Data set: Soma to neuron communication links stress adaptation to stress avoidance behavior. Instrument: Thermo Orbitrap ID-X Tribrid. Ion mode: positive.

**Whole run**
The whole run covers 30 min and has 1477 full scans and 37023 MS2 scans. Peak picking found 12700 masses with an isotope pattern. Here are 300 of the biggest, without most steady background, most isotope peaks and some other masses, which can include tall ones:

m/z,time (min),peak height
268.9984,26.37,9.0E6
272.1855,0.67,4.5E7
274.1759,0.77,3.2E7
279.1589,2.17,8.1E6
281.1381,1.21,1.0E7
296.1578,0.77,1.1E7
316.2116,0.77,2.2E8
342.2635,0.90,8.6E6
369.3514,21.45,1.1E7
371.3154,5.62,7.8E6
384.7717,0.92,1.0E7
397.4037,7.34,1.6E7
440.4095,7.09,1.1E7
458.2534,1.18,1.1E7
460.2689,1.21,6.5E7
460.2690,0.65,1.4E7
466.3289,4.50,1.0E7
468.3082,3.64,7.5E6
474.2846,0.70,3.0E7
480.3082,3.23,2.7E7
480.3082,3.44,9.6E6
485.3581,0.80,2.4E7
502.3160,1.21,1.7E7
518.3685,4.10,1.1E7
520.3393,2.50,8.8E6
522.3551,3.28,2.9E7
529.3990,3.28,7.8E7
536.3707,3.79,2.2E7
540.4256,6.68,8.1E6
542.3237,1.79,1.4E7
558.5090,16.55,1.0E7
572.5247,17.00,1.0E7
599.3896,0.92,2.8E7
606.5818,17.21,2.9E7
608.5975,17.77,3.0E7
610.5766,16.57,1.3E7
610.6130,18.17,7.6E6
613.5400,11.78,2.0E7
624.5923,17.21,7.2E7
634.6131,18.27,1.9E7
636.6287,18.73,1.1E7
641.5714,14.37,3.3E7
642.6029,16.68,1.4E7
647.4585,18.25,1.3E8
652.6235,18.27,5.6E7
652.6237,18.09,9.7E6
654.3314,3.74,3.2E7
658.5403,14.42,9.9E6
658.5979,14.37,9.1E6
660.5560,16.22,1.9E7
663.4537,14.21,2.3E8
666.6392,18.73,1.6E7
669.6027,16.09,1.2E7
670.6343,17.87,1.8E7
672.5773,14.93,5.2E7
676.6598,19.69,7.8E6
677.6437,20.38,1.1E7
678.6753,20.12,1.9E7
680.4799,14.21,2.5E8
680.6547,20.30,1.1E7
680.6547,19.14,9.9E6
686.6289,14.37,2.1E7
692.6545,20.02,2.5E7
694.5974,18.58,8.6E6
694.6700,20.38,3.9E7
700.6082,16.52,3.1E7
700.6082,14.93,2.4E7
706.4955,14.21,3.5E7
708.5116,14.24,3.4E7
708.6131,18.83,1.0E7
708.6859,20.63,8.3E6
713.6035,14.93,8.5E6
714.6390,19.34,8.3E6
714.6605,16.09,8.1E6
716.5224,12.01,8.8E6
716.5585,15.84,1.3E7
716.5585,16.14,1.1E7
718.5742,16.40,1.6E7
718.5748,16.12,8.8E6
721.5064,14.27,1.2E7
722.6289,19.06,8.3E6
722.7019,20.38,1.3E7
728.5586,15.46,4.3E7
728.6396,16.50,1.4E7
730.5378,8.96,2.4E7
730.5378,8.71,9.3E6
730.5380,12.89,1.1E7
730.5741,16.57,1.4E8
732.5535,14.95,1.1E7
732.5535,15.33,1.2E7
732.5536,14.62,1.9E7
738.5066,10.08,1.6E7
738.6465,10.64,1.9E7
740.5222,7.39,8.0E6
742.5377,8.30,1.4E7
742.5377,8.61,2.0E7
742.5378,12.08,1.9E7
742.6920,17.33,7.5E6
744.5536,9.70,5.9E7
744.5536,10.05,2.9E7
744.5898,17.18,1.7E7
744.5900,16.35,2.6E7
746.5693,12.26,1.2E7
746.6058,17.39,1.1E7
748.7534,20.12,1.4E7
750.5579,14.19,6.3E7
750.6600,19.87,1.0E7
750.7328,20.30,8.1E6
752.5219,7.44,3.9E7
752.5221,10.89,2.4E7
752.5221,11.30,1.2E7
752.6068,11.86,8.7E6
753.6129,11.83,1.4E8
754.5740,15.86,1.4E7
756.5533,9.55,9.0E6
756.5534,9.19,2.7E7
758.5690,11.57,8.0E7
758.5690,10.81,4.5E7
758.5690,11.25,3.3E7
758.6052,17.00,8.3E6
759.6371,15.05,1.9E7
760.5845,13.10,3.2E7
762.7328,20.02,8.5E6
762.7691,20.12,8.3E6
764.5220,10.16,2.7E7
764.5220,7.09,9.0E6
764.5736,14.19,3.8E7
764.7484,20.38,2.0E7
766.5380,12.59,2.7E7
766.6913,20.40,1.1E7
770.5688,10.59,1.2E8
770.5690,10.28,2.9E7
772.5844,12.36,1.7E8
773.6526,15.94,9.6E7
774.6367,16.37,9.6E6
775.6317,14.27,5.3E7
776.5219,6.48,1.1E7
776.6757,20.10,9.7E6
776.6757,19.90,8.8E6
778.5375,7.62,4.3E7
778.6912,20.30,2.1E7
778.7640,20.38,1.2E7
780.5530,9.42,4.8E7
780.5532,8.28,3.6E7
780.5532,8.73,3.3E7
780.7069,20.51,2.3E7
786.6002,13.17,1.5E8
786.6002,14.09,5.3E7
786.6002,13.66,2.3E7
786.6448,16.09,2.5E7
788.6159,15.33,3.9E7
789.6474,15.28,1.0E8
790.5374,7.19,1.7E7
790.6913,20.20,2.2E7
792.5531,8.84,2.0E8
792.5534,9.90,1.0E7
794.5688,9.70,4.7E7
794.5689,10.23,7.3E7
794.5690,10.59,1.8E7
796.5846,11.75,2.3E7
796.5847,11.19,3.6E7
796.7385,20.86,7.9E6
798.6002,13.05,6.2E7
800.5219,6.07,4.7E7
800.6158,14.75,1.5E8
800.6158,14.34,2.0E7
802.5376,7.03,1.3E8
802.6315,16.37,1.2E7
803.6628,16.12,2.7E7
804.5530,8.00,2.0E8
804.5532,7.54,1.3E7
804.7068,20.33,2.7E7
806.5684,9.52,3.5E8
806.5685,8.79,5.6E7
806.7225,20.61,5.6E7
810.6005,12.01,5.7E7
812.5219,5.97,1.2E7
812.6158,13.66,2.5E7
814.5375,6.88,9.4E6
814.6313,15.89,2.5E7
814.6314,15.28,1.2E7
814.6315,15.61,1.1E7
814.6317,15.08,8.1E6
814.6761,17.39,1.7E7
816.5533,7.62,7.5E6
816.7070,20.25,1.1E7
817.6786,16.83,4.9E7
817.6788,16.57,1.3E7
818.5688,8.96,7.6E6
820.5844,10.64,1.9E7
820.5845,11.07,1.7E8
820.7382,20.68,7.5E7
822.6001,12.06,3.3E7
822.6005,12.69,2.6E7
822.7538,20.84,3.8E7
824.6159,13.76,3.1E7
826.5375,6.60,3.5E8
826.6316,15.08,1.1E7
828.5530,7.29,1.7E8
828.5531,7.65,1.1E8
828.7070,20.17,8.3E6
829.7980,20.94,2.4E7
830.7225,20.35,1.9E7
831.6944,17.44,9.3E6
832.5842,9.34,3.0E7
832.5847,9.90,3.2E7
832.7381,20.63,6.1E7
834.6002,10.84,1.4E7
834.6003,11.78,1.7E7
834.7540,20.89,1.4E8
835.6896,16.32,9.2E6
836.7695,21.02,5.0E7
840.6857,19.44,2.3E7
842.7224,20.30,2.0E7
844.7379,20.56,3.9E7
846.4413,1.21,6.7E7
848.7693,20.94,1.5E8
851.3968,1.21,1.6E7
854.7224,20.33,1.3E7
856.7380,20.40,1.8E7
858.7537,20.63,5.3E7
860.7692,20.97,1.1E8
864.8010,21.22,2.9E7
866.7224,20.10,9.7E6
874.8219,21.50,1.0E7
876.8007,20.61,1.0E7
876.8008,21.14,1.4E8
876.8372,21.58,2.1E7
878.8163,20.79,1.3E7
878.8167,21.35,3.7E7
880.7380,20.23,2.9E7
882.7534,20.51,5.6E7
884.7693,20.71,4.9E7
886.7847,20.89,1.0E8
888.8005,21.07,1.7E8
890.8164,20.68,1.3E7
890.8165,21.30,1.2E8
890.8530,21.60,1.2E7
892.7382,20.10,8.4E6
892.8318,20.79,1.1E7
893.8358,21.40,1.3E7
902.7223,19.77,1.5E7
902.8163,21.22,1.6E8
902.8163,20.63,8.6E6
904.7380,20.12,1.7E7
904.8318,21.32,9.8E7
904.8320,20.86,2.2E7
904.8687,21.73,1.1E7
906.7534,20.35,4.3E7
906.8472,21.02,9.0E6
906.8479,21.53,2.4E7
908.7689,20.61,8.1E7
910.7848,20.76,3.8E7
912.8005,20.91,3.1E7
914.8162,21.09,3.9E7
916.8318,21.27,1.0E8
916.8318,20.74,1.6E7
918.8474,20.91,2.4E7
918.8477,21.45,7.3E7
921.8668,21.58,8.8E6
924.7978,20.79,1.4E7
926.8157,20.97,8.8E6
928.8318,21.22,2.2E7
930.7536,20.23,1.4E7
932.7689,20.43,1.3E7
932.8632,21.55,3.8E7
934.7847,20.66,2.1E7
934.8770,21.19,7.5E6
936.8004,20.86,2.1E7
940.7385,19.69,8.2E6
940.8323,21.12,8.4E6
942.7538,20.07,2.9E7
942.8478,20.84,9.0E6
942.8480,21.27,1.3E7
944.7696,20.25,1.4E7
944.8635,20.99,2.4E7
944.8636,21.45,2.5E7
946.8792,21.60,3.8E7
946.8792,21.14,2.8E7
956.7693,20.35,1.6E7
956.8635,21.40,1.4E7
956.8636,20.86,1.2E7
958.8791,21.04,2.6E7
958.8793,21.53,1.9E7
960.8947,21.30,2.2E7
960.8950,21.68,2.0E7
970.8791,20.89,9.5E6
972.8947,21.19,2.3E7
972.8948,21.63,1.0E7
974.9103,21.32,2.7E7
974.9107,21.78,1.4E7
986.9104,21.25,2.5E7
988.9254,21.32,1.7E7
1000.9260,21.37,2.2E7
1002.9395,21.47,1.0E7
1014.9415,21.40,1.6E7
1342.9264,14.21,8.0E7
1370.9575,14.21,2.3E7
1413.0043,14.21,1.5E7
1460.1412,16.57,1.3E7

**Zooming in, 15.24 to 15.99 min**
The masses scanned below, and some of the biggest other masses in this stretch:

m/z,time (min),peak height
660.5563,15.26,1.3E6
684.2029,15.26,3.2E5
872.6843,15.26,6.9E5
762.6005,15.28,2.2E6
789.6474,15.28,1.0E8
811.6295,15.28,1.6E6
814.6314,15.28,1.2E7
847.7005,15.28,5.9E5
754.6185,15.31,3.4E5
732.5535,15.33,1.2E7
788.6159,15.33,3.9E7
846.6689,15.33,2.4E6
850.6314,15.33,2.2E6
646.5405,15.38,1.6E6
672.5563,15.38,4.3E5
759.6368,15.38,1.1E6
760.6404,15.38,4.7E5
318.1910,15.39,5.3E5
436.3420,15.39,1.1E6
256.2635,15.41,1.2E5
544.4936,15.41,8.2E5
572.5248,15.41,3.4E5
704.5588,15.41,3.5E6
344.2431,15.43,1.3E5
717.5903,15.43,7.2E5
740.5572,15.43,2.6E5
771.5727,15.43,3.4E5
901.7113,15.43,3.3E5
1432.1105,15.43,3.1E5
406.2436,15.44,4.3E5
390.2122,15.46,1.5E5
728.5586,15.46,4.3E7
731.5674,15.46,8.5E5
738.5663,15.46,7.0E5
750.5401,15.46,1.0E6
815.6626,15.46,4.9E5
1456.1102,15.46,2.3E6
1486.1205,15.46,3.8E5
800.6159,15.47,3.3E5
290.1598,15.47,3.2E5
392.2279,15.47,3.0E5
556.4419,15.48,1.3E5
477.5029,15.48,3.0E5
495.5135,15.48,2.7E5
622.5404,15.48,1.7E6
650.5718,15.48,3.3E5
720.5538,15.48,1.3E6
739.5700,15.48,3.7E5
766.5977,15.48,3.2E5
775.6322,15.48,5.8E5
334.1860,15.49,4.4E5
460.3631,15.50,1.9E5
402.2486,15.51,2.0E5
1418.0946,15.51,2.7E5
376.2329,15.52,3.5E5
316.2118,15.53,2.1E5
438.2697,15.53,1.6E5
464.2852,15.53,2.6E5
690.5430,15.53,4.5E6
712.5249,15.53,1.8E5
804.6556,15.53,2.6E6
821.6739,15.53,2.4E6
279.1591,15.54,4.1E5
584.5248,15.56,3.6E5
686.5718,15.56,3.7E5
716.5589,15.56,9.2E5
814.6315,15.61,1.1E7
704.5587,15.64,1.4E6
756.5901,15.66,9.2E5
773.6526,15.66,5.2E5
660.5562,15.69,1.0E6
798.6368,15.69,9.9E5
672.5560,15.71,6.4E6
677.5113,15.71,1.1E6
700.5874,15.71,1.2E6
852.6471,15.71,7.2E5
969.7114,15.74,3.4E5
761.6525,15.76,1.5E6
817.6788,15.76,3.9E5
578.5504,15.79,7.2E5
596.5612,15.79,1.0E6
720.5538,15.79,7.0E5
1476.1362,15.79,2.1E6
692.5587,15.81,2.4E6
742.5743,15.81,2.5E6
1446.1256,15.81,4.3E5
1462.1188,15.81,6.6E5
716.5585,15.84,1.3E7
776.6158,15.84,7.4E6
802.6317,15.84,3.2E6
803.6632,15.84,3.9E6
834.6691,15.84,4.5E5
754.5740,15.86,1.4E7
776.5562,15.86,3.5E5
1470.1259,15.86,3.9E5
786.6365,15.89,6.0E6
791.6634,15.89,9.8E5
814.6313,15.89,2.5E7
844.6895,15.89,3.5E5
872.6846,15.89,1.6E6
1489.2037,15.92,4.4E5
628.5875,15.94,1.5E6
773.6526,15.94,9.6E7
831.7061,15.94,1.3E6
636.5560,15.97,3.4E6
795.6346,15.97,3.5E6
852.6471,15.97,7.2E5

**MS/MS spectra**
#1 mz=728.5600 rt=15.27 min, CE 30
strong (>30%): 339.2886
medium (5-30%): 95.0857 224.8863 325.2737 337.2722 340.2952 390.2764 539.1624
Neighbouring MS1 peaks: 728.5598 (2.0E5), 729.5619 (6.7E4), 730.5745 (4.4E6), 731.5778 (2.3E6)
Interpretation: C41H79NO7P+; most likely C41H78NO7P as [M+H]+. No structure assigned. Likely class: Glycerophospholipids.
Fragment ions:
  95.0857: C7H11+
  325.2737: C20H37O3+
  337.2722: C21H37O3+
  339.2886: C21H39O3+
  390.2764: C20H41NO4P+

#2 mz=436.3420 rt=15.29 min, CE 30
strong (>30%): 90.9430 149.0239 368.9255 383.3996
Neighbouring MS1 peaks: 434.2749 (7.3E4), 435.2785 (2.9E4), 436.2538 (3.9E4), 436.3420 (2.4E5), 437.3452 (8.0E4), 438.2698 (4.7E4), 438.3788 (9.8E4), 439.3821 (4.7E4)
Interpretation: Ion formula C26H46NO4+; adduct and structure open. A better scan would help confirm this. Much of the strong signal is not assigned to this ion.

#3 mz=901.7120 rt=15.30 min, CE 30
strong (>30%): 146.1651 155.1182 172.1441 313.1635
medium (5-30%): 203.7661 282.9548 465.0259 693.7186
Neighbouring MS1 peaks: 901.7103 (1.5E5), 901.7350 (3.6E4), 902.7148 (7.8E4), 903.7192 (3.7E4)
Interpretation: By mass alone: 172.1441 C8H18N3O+, 146.1651 C7H20N3+.

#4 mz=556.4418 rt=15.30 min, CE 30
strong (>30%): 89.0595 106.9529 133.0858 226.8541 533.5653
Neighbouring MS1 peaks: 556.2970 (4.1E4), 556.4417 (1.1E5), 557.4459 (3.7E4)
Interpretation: C28H62NO9+; most likely C28H58O9 as [M+NH4]+. No structure assigned. Likely class: Organooxygen compounds.
Chance of each structure for C28H58O9 [M+NH4]+:
  Octaethylene glycol monododecyl ether, CCCCCCCCCCCCOCCOCCOCCOCCOCCOCCOCCOCCO 0.30
  CCCCCCOCCOCCOCCOCCOCCOCCOCCOCCOCCCCCC 0.07
  CCCCCCCOCCOCCOCCOCCOCCOCCOCCOCCOCCCCC 0.07
  other 0.56
Fragment ions:
  89.0595: C4H9O2+
  133.0858: C6H13O3+

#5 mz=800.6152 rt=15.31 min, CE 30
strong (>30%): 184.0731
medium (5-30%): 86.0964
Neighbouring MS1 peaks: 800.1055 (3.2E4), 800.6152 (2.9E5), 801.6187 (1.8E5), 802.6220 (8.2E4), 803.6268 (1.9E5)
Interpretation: Ion formula C45H87NO8P+; adduct and structure open.
Fragment ions:
  86.0964: C5H12N+
  184.0731: C5H15NO4P+

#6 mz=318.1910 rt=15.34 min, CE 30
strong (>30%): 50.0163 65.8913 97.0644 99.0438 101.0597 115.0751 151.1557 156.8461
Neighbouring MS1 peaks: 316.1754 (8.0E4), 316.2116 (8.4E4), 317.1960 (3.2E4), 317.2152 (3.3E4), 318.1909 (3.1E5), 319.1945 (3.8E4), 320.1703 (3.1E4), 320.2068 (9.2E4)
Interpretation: Ion formula C15H28NO6+; adduct and structure open. A better scan would help confirm this.
Fragment ions:
  97.0644: C6H9O+
  99.0438: C5H7O2+
  101.0597: C5H9O2+
  115.0751: C6H11O2+

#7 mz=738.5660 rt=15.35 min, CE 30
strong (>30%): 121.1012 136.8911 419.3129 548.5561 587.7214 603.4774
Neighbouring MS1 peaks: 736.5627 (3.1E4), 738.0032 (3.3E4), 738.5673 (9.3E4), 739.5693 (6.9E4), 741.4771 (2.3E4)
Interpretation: Ion formula C46H76NO6+; adduct and structure open. A better scan would help confirm this.

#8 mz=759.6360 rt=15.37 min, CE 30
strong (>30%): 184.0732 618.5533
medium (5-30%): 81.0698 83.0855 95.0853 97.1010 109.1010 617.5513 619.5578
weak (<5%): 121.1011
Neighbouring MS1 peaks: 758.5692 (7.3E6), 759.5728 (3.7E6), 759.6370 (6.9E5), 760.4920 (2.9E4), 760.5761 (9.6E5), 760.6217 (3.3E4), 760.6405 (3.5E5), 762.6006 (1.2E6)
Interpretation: Ion formula probably C43H88N2O6P+. The spectrum may be mixed.

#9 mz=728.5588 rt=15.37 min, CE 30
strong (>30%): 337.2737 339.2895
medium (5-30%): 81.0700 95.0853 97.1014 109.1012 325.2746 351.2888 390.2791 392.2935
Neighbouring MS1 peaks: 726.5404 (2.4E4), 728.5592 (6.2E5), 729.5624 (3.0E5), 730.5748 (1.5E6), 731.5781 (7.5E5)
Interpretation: C41H79NO7P+; most likely C41H78NO7P as [M+H]+. No structure assigned. Likely class: Glycerophospholipids.
Fragment ions:
  81.0700: C6H9+
  95.0853: C7H11+
  97.1014: C7H13+
  109.1012: C8H13+
  337.2737: C21H37O3+
  339.2895: C21H39O3+
  351.2888: C22H39O3+
  390.2791: C27H36NO+
  392.2935: C27H38NO+

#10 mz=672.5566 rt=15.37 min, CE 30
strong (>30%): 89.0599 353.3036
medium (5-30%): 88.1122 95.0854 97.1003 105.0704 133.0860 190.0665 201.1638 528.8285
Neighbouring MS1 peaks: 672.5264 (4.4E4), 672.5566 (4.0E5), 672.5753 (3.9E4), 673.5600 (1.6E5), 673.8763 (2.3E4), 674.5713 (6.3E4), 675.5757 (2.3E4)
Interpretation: Ion formula probably C42H74NO5+.
Fragment ions:
  95.0854: C7H11+
  97.1003: C7H13+
  105.0704: C8H9+
  201.1638: C15H21+
  353.3036: C22H41O3+

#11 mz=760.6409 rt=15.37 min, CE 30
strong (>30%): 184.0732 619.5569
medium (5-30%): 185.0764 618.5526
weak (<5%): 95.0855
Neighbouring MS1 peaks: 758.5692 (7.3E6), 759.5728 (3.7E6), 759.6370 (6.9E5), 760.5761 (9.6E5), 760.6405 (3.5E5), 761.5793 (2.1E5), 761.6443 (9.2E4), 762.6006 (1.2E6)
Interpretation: Lipid SM 38:1;O2 (C43H87N2O6P, [M+H]+); chains and positions are not fixed. The selected precursor is its M+1 isotope peak. The spectrum may be mixed.

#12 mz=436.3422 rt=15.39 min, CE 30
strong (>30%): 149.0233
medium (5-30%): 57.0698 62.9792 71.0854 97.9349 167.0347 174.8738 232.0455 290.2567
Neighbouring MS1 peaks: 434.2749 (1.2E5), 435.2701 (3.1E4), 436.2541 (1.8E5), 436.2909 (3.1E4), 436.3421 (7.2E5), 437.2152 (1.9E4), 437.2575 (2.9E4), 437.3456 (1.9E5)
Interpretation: C26H46NO4+; most likely C26H42O4 as [M+NH4]+. No structure assigned. Likely class: Benzene and substituted derivatives. A better scan would help confirm this.
Fragment ions:
  57.0698: C4H9+
  71.0854: C5H11+
  149.0233: C8H5O3+

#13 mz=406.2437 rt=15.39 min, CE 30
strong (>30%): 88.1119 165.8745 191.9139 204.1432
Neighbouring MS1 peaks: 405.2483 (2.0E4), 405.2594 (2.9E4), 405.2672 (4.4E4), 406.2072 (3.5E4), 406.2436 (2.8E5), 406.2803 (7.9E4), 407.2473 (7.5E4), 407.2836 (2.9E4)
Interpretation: Ion formula probably C19H36NO8+. A better scan would help confirm this. Much of the strong signal is not assigned to this ion.

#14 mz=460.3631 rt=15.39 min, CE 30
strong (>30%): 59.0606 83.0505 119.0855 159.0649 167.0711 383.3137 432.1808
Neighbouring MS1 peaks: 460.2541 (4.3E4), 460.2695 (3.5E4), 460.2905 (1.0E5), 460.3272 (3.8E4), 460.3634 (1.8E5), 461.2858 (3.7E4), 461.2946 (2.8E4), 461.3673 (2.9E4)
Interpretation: Ion formula probably C25H50NO6+. The spectrum may be mixed.
Fragment ions:
  119.0855: C9H11+
  159.0649: C7H11O4+
  383.3137: C23H43O4+

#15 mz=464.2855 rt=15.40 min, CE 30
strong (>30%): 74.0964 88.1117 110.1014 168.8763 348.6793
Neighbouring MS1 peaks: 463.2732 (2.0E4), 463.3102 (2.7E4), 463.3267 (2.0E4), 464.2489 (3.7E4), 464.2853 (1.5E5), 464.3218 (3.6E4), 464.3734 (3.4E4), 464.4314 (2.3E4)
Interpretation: Ion formula probably C22H42NO9+. This ion alone may not settle the call. Much of the strong signal is not assigned to this ion.

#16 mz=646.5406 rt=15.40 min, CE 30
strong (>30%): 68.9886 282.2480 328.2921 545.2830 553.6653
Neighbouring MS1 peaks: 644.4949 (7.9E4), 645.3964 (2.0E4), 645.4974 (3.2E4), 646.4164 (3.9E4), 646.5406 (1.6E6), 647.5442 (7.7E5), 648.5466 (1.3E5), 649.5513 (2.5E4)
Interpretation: Ion formula C40H72NO5+; adduct and structure open. A better scan would help confirm this. Much of the strong signal is not assigned to this ion.

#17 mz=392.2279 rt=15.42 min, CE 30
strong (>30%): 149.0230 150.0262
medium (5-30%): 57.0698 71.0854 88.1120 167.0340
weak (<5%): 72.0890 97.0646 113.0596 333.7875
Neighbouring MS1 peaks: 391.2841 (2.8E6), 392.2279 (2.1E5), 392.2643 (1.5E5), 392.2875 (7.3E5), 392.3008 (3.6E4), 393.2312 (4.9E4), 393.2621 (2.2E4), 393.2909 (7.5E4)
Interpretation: Ion formula probably C18H34NO8+. The call may need more than this one scan. The spectrum may be mixed.
Fragment ions:
  57.0698: C4H9+
  71.0854: C5H11+
  97.0646: C6H9O+
  113.0596: C6H9O2+
  149.0230: C8H5O3+
  167.0340: C8H7O4+

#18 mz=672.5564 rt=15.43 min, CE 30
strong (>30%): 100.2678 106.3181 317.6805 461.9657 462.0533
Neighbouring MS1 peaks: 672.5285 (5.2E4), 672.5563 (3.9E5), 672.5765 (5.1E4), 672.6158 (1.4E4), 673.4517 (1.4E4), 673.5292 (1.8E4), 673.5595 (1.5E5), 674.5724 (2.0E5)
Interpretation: Ion formula C42H74NO5+; adduct and structure open. A better scan would help confirm this. Much of the strong signal is not assigned to this ion.

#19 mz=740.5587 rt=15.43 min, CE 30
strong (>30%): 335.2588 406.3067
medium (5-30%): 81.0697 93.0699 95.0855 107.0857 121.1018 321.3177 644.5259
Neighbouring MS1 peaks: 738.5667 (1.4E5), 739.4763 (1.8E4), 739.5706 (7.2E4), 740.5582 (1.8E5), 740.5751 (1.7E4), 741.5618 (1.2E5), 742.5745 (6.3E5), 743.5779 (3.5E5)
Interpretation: Ion formula C42H79NO7P+; adduct and structure open. Likely class: Glycerophospholipids.
Fragment ions:
  81.0697: C6H9+
  93.0699: C7H9+
  95.0855: C7H11+
  107.0857: C8H11+
  121.1018: C9H13+
  406.3067: C21H45NO4P+

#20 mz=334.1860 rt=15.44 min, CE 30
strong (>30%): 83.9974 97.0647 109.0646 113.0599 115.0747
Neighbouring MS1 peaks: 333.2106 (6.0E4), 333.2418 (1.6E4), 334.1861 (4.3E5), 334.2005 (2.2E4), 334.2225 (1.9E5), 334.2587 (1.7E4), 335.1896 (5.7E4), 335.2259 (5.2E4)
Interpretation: Ion formula C15H28NO7+; adduct and structure open. A better scan would help confirm this.
Fragment ions:
  97.0647: C6H9O+
  109.0646: C7H9O+
  113.0599: C6H9O2+
  115.0747: C6H11O2+

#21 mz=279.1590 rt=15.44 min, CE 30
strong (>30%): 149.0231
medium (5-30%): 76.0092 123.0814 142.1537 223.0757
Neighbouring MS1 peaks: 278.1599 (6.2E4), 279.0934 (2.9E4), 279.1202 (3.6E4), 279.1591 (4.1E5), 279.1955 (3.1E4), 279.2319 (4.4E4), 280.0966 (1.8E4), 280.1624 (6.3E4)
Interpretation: C16H23O4+; most likely C16H22O4 as [M+H]+. No structure assigned.
Chance of each structure for C16H22O4 [M+H]+:
  Dibutyl phthalate, CCCCOC(=O)c1ccccc1C(=O)OCCCC 0.26
  Diisobutyl phthalate, CC(C)COC(=O)c1ccccc1C(=O)OCC(C)C 0.05
  Octyl hydrogen phthalate, CCCCCCCCOC(=O)c1ccccc1C(=O)O 0.04
  other 0.65
Fragment ions:
  149.0231: C8H5O3+

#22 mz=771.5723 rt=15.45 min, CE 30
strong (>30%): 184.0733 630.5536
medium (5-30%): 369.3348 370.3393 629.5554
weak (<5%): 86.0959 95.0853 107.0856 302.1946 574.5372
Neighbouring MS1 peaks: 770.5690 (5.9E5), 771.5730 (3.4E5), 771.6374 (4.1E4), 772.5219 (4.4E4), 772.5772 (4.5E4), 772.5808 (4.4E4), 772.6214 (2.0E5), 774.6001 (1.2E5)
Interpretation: Ion formula C43H81NO8P+; adduct and structure open. Likely class: Glycerophospholipids. The selected precursor is its M+1 isotope peak.

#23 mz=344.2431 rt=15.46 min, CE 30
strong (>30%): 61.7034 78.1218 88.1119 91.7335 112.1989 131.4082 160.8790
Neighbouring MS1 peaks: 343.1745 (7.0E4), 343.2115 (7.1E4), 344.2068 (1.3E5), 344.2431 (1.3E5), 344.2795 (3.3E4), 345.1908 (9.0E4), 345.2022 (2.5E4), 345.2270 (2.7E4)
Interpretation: Ion formula probably C18H34NO5+. A better scan would help confirm this. Much of the strong signal is not assigned to this ion. The spectrum may be mixed.

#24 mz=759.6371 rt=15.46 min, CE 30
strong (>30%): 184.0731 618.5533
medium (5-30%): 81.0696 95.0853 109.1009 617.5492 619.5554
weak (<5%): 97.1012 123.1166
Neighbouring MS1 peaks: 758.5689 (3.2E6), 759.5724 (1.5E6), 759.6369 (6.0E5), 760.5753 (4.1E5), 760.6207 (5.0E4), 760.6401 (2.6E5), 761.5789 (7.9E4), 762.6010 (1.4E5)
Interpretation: Probably SM 38:1;O2, C43H87N2O6P, as [M+H]+. The spectrum may be mixed.
Fragment ions:
  81.0696: C6H9+
  95.0853: C7H11+
  109.1009: C8H13+
  123.1166: C9H15+
  184.0731: C5H15NO4P+

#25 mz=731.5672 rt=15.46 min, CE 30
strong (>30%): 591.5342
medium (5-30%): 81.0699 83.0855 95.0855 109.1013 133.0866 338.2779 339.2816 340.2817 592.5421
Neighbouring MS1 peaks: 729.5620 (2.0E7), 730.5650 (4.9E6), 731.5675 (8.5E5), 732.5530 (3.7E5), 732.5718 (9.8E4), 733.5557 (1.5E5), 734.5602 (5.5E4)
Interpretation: By mass alone: 109.1013 C8H13+, 95.0855 C7H11+, 83.0855 C6H11+, 81.0699 C6H9+.

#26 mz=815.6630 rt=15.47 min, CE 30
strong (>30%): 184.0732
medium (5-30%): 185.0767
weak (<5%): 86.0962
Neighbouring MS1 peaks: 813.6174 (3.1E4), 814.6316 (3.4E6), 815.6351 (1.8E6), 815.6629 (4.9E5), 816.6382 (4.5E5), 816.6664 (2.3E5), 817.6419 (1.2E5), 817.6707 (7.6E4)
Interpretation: Tentatively the lipid PC O-38:3 (C46H88NO7P, [M+NH4]+). The spectrum may be mixed.
Fragment ions:
  184.0732: C5H15NO4P+

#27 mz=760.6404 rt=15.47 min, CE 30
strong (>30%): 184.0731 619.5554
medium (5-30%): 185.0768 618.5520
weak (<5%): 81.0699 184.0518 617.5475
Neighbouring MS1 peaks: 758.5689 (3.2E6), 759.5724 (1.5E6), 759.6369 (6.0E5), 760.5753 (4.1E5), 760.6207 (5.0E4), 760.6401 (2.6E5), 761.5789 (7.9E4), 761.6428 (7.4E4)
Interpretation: Lipid SM 38:1;O2 (C43H87N2O6P, [M+H]+); chains and positions are not fixed. The selected precursor is its M+1 isotope peak. The spectrum may be mixed.

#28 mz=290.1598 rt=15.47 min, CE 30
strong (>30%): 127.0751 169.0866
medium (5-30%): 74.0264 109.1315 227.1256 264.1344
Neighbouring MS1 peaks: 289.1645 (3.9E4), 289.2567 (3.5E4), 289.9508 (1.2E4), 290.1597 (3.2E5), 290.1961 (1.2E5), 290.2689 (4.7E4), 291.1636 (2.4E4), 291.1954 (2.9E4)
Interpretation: Ion formula probably C13H24NO6+. A better scan would help confirm this.

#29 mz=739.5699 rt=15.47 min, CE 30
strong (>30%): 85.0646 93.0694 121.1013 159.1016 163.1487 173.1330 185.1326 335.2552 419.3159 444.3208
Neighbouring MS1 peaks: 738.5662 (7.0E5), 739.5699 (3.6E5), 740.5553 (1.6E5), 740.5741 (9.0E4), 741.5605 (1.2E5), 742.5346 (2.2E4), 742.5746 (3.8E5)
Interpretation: Ion formula probably C46H76NO6+.

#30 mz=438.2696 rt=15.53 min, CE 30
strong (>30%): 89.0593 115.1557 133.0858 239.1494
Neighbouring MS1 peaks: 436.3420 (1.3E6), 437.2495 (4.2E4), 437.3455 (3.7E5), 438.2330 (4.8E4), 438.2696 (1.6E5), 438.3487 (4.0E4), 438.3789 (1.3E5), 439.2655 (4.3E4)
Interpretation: Ion formula probably C20H40NO9+. The call may need more than this one scan. The spectrum may be mixed.
Fragment ions:
  89.0593: C4H9O2+
  133.0858: C6H13O3+
  239.1494: C10H23O6+

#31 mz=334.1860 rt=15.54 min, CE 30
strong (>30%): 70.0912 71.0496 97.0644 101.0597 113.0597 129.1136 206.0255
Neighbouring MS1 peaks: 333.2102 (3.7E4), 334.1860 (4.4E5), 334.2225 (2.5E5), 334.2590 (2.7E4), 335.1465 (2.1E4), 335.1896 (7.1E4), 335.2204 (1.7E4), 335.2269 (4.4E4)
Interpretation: Ion formula C15H28NO7+; adduct and structure open. A better scan would help confirm this.
Fragment ions:
  71.0496: C4H7O+
  97.0644: C6H9O+
  101.0597: C5H9O2+
  113.0597: C6H9O2+

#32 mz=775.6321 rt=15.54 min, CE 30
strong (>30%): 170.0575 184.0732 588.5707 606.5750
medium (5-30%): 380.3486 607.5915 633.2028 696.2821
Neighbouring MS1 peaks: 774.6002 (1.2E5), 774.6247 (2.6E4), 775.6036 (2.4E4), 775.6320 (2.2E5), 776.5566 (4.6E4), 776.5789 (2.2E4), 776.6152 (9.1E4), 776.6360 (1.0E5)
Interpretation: Probably PE-Cer 41:1;O3, C43H87N2O7P, as [M+H]+.
Fragment ions:
  170.0575: C4H13NO4P+
  184.0732: C5H15NO4P+
  588.5707: C39H74NO2+

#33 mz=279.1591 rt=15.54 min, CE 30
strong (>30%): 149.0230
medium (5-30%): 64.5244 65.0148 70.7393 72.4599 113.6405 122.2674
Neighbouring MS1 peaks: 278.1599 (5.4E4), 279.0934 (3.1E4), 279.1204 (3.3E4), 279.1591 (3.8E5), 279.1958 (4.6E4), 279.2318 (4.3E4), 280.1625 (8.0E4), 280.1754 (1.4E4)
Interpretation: Tentatively Dibutyl phthalate, CCCCOC(=O)c1ccccc1C(=O)OCCCC or a related isomer (C16H22O4, [M+H]+). Likely class: Benzene and substituted derivatives. A better scan would help confirm this.
Chance of each structure for C16H22O4 [M+H]+:
  Dibutyl phthalate, CCCCOC(=O)c1ccccc1C(=O)OCCCC 0.29
  Diisobutyl phthalate, CC(C)COC(=O)c1ccccc1C(=O)OCC(C)C 0.09
  Octyl hydrogen phthalate, CCCCCCCCOC(=O)c1ccccc1C(=O)O 0.06
  other 0.56
Fragment ions:
  149.0230: C8H5O3+

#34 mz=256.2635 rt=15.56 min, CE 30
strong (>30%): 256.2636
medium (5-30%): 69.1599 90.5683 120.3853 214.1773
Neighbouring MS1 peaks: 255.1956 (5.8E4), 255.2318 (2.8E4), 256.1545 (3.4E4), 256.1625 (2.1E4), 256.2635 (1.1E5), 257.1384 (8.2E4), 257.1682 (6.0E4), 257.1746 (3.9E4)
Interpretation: Ion formula C16H34NO+; adduct and structure open. May be an in-source fragment.

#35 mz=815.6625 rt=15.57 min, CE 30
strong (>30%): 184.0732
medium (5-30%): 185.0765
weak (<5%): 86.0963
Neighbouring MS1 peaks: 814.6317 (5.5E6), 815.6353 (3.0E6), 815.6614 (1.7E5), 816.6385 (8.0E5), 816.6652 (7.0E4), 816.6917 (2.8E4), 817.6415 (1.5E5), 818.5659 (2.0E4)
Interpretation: Tentatively the lipid PC O-38:3 (C46H88NO7P, [M+NH4]+). The spectrum may be mixed.
Fragment ions:
  184.0732: C5H15NO4P+

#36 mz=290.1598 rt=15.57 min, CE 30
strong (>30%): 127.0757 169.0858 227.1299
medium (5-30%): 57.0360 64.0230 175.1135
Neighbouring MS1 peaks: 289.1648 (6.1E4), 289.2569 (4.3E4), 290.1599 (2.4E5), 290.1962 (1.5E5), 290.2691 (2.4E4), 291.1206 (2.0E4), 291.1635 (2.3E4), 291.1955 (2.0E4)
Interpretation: Ion formula C13H24NO6+; adduct and structure open. A better scan would help confirm this.
Fragment ions:
  127.0757: C7H11O2+
  169.0858: C9H13O3+

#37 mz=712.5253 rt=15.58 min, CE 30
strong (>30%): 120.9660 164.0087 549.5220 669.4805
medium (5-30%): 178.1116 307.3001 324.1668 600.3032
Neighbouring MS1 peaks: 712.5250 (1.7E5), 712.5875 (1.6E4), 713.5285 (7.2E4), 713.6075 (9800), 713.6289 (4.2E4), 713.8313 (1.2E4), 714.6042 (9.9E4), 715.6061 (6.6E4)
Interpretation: C38H76NNaO7P+; most likely C38H76NO7P as [M+Na]+. No structure assigned. Likely class: Glycerophospholipids.
Fragment ions:
  164.0087: C2H8NNaO4P+
  669.4805: C36H71NaO7P+

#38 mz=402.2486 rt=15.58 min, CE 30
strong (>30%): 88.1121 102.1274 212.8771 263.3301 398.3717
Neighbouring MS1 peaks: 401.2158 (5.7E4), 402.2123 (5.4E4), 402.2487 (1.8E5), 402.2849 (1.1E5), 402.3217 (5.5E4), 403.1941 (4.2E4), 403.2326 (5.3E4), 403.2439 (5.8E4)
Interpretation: Ion formula probably C20H36NO7+. A better scan would help confirm this. The spectrum may be mixed.
Fragment ions:
  88.1121: C5H14N+
  102.1274: C6H16N+

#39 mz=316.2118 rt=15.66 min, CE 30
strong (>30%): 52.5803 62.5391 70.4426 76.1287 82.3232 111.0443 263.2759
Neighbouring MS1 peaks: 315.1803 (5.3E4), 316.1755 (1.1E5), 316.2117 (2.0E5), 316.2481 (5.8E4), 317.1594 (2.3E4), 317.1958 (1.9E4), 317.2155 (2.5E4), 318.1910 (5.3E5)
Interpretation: Ion formula probably C16H30NO5+. A better scan would help confirm this. Much of the strong signal is not assigned to this ion.

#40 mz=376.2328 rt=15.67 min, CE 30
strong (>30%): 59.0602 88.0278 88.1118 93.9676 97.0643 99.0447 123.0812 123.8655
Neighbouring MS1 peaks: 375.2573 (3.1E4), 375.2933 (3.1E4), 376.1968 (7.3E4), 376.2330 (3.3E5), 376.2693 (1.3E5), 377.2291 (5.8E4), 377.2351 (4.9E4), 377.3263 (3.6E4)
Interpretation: Ion formula probably C18H34NO7+. A better scan would help confirm this.

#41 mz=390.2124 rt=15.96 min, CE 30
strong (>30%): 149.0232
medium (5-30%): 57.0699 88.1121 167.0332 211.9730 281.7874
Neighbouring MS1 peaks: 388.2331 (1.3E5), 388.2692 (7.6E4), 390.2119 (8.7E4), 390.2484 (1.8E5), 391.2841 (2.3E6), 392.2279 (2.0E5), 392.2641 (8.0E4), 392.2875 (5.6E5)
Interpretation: By mass alone: 167.0332 C8H7O4+, 88.1121 C5H14N+, 57.0699 C4H9+. The spectrum may be mixed.

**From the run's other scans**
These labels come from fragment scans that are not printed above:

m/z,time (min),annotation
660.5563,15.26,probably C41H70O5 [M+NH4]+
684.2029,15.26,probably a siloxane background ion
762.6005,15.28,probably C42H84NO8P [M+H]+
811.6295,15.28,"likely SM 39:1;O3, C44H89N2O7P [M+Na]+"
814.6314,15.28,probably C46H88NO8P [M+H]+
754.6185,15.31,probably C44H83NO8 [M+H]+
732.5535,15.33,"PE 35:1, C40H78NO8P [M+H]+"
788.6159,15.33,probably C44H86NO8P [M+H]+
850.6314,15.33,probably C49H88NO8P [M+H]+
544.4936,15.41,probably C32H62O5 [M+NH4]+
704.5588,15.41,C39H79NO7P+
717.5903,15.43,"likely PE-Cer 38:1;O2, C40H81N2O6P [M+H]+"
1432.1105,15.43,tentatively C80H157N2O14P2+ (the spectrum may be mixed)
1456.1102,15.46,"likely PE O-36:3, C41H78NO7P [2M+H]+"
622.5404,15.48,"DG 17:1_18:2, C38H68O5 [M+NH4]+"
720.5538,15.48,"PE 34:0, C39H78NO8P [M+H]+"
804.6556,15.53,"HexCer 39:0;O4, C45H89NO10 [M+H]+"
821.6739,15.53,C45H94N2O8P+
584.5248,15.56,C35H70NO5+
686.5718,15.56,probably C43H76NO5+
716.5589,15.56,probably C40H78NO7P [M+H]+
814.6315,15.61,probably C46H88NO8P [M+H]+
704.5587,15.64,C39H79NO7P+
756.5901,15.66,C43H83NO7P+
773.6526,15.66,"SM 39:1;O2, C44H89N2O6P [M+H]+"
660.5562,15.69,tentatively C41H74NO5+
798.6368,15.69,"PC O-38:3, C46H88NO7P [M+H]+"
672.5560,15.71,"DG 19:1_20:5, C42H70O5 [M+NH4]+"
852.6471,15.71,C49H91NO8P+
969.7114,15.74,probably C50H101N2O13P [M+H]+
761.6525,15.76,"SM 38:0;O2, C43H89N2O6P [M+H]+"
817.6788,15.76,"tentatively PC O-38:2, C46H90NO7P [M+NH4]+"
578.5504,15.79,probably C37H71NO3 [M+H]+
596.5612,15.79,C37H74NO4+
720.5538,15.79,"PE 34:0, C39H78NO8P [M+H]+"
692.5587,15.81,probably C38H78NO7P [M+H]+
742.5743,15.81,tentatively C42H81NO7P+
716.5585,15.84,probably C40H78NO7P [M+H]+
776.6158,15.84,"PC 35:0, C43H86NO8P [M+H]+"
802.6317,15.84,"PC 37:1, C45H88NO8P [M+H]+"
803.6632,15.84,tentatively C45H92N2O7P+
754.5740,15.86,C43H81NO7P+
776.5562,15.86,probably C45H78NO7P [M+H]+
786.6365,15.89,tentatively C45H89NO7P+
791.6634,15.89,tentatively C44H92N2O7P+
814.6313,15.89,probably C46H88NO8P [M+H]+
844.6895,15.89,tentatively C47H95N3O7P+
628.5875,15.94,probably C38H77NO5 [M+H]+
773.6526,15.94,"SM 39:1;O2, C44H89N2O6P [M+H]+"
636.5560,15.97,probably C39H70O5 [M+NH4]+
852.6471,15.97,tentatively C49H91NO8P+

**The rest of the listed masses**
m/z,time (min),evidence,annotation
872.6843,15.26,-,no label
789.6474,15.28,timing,probably [M+H]+ of the molecule that gives 811.6295 (likely SM 39:1;O3)
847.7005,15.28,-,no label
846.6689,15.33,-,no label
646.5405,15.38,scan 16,probably C40H72NO5+ (the spectrum may be mixed)
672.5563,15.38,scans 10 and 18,tentatively C42H74NO5+
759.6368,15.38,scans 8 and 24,"likely SM 38:1;O2, C43H87N2O6P [M+H]+ (the spectrum may be mixed)"
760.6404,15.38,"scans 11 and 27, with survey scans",probably an isotope peak of 759.6368
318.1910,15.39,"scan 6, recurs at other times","probably C15H28NO6+ (perhaps background, or a peak's tail)"
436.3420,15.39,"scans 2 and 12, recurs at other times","probably C26H42O4 [M+NH4]+ (perhaps background, or a peak's tail)"
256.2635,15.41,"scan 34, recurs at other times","probably C16H34NO+ (perhaps background, or a peak's tail)"
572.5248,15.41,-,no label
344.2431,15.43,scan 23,tentatively C18H34NO5+ (the spectrum may be mixed)
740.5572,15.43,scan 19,C42H79NO7P+
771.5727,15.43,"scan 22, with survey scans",probably an isotope peak of 770.5690
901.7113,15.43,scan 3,no label
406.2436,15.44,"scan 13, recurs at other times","tentatively C19H36NO8+ (the spectrum may be mixed) (perhaps background, or a peak's tail)"
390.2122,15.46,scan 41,no label
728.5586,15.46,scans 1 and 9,probably C41H78NO7P [M+H]+
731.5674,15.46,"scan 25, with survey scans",probably an isotope peak of 728.5586
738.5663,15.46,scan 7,probably C46H76NO6+
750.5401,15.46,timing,probably [M+Na]+ of the molecule that gives 728.5586 (C41H78NO7P)
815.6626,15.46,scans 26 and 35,"tentatively PC O-38:3, C46H88NO7P [M+NH4]+ (the spectrum may be mixed)"
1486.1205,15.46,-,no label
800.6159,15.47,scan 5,C45H87NO8P+
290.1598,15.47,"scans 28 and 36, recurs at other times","tentatively C13H24NO6+ (perhaps background, or a peak's tail)"
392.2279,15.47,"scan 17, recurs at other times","tentatively C18H34NO8+ (the spectrum may be mixed) (perhaps background, or a peak's tail)"
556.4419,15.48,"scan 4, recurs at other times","probably C28H58O9 [M+NH4]+ (perhaps background, or a peak's tail)"
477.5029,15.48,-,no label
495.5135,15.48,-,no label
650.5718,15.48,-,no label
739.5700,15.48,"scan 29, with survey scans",probably an isotope peak of 738.5663
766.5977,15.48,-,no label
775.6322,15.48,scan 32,"likely PE-Cer 41:1;O3, C43H87N2O7P [M+H]+"
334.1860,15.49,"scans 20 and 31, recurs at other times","probably C15H28NO7+ (perhaps background, or a peak's tail)"
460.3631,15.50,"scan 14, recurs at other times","tentatively C25H50NO6+ (the spectrum may be mixed) (perhaps background, or a peak's tail)"
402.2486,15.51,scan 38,tentatively C20H36NO7+ (the spectrum may be mixed)
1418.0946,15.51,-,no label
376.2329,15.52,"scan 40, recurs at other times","tentatively C18H34NO7+ (perhaps background, or a peak's tail)"
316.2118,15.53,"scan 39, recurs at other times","tentatively C16H30NO5+ (the spectrum may be mixed) (perhaps background, or a peak's tail)"
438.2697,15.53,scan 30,tentatively C20H40NO9+ (the spectrum may be mixed)
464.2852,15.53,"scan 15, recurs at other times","tentatively C22H42NO9+ (the spectrum may be mixed) (perhaps background, or a peak's tail)"
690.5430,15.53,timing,probably [M+H]+ of the molecule that gives 712.5249 (C38H76NO7P)
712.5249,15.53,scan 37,probably C38H76NO7P [M+Na]+
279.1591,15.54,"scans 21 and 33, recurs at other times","tentatively Dibutyl phthalate or an isomer, C16H22O4 [M+H]+, usually a lab contaminant (perhaps background, or a peak's tail)"
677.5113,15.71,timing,probably [M+Na]+ of the molecule that gives 672.5560 (DG 19:1_20:5)
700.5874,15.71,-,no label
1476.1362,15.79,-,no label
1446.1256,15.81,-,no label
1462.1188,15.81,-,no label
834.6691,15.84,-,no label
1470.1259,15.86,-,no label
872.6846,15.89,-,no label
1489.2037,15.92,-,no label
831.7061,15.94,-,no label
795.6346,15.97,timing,probably [M+Na]+ of the molecule that gives 773.6526 (SM 39:1;O2)

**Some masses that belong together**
- At 15.28 min, 2 masses probably come from one molecule, likely SM 39:1;O3 (C44H89N2O7P): 811.6295 [M+Na]+ and 789.6474 [M+H]+.
- At 15.46 min, 2 masses probably come from one molecule, C41H78NO7P: 728.5586 [M+H]+ and 750.5401 [M+Na]+.
- At 15.53 min, 2 masses probably come from one molecule, C38H76NO7P: 712.5249 [M+Na]+ and 690.5430 [M+H]+.
- At 15.71 min, 2 masses probably come from one molecule, DG 19:1_20:5 (C42H70O5): 672.5560 [M+NH4]+ and 677.5113 [M+Na]+.
- At 15.94 min, 2 masses probably come from one molecule, SM 39:1;O2 (C44H89N2O6P): 773.6526 [M+H]+ and 795.6346 [M+Na]+.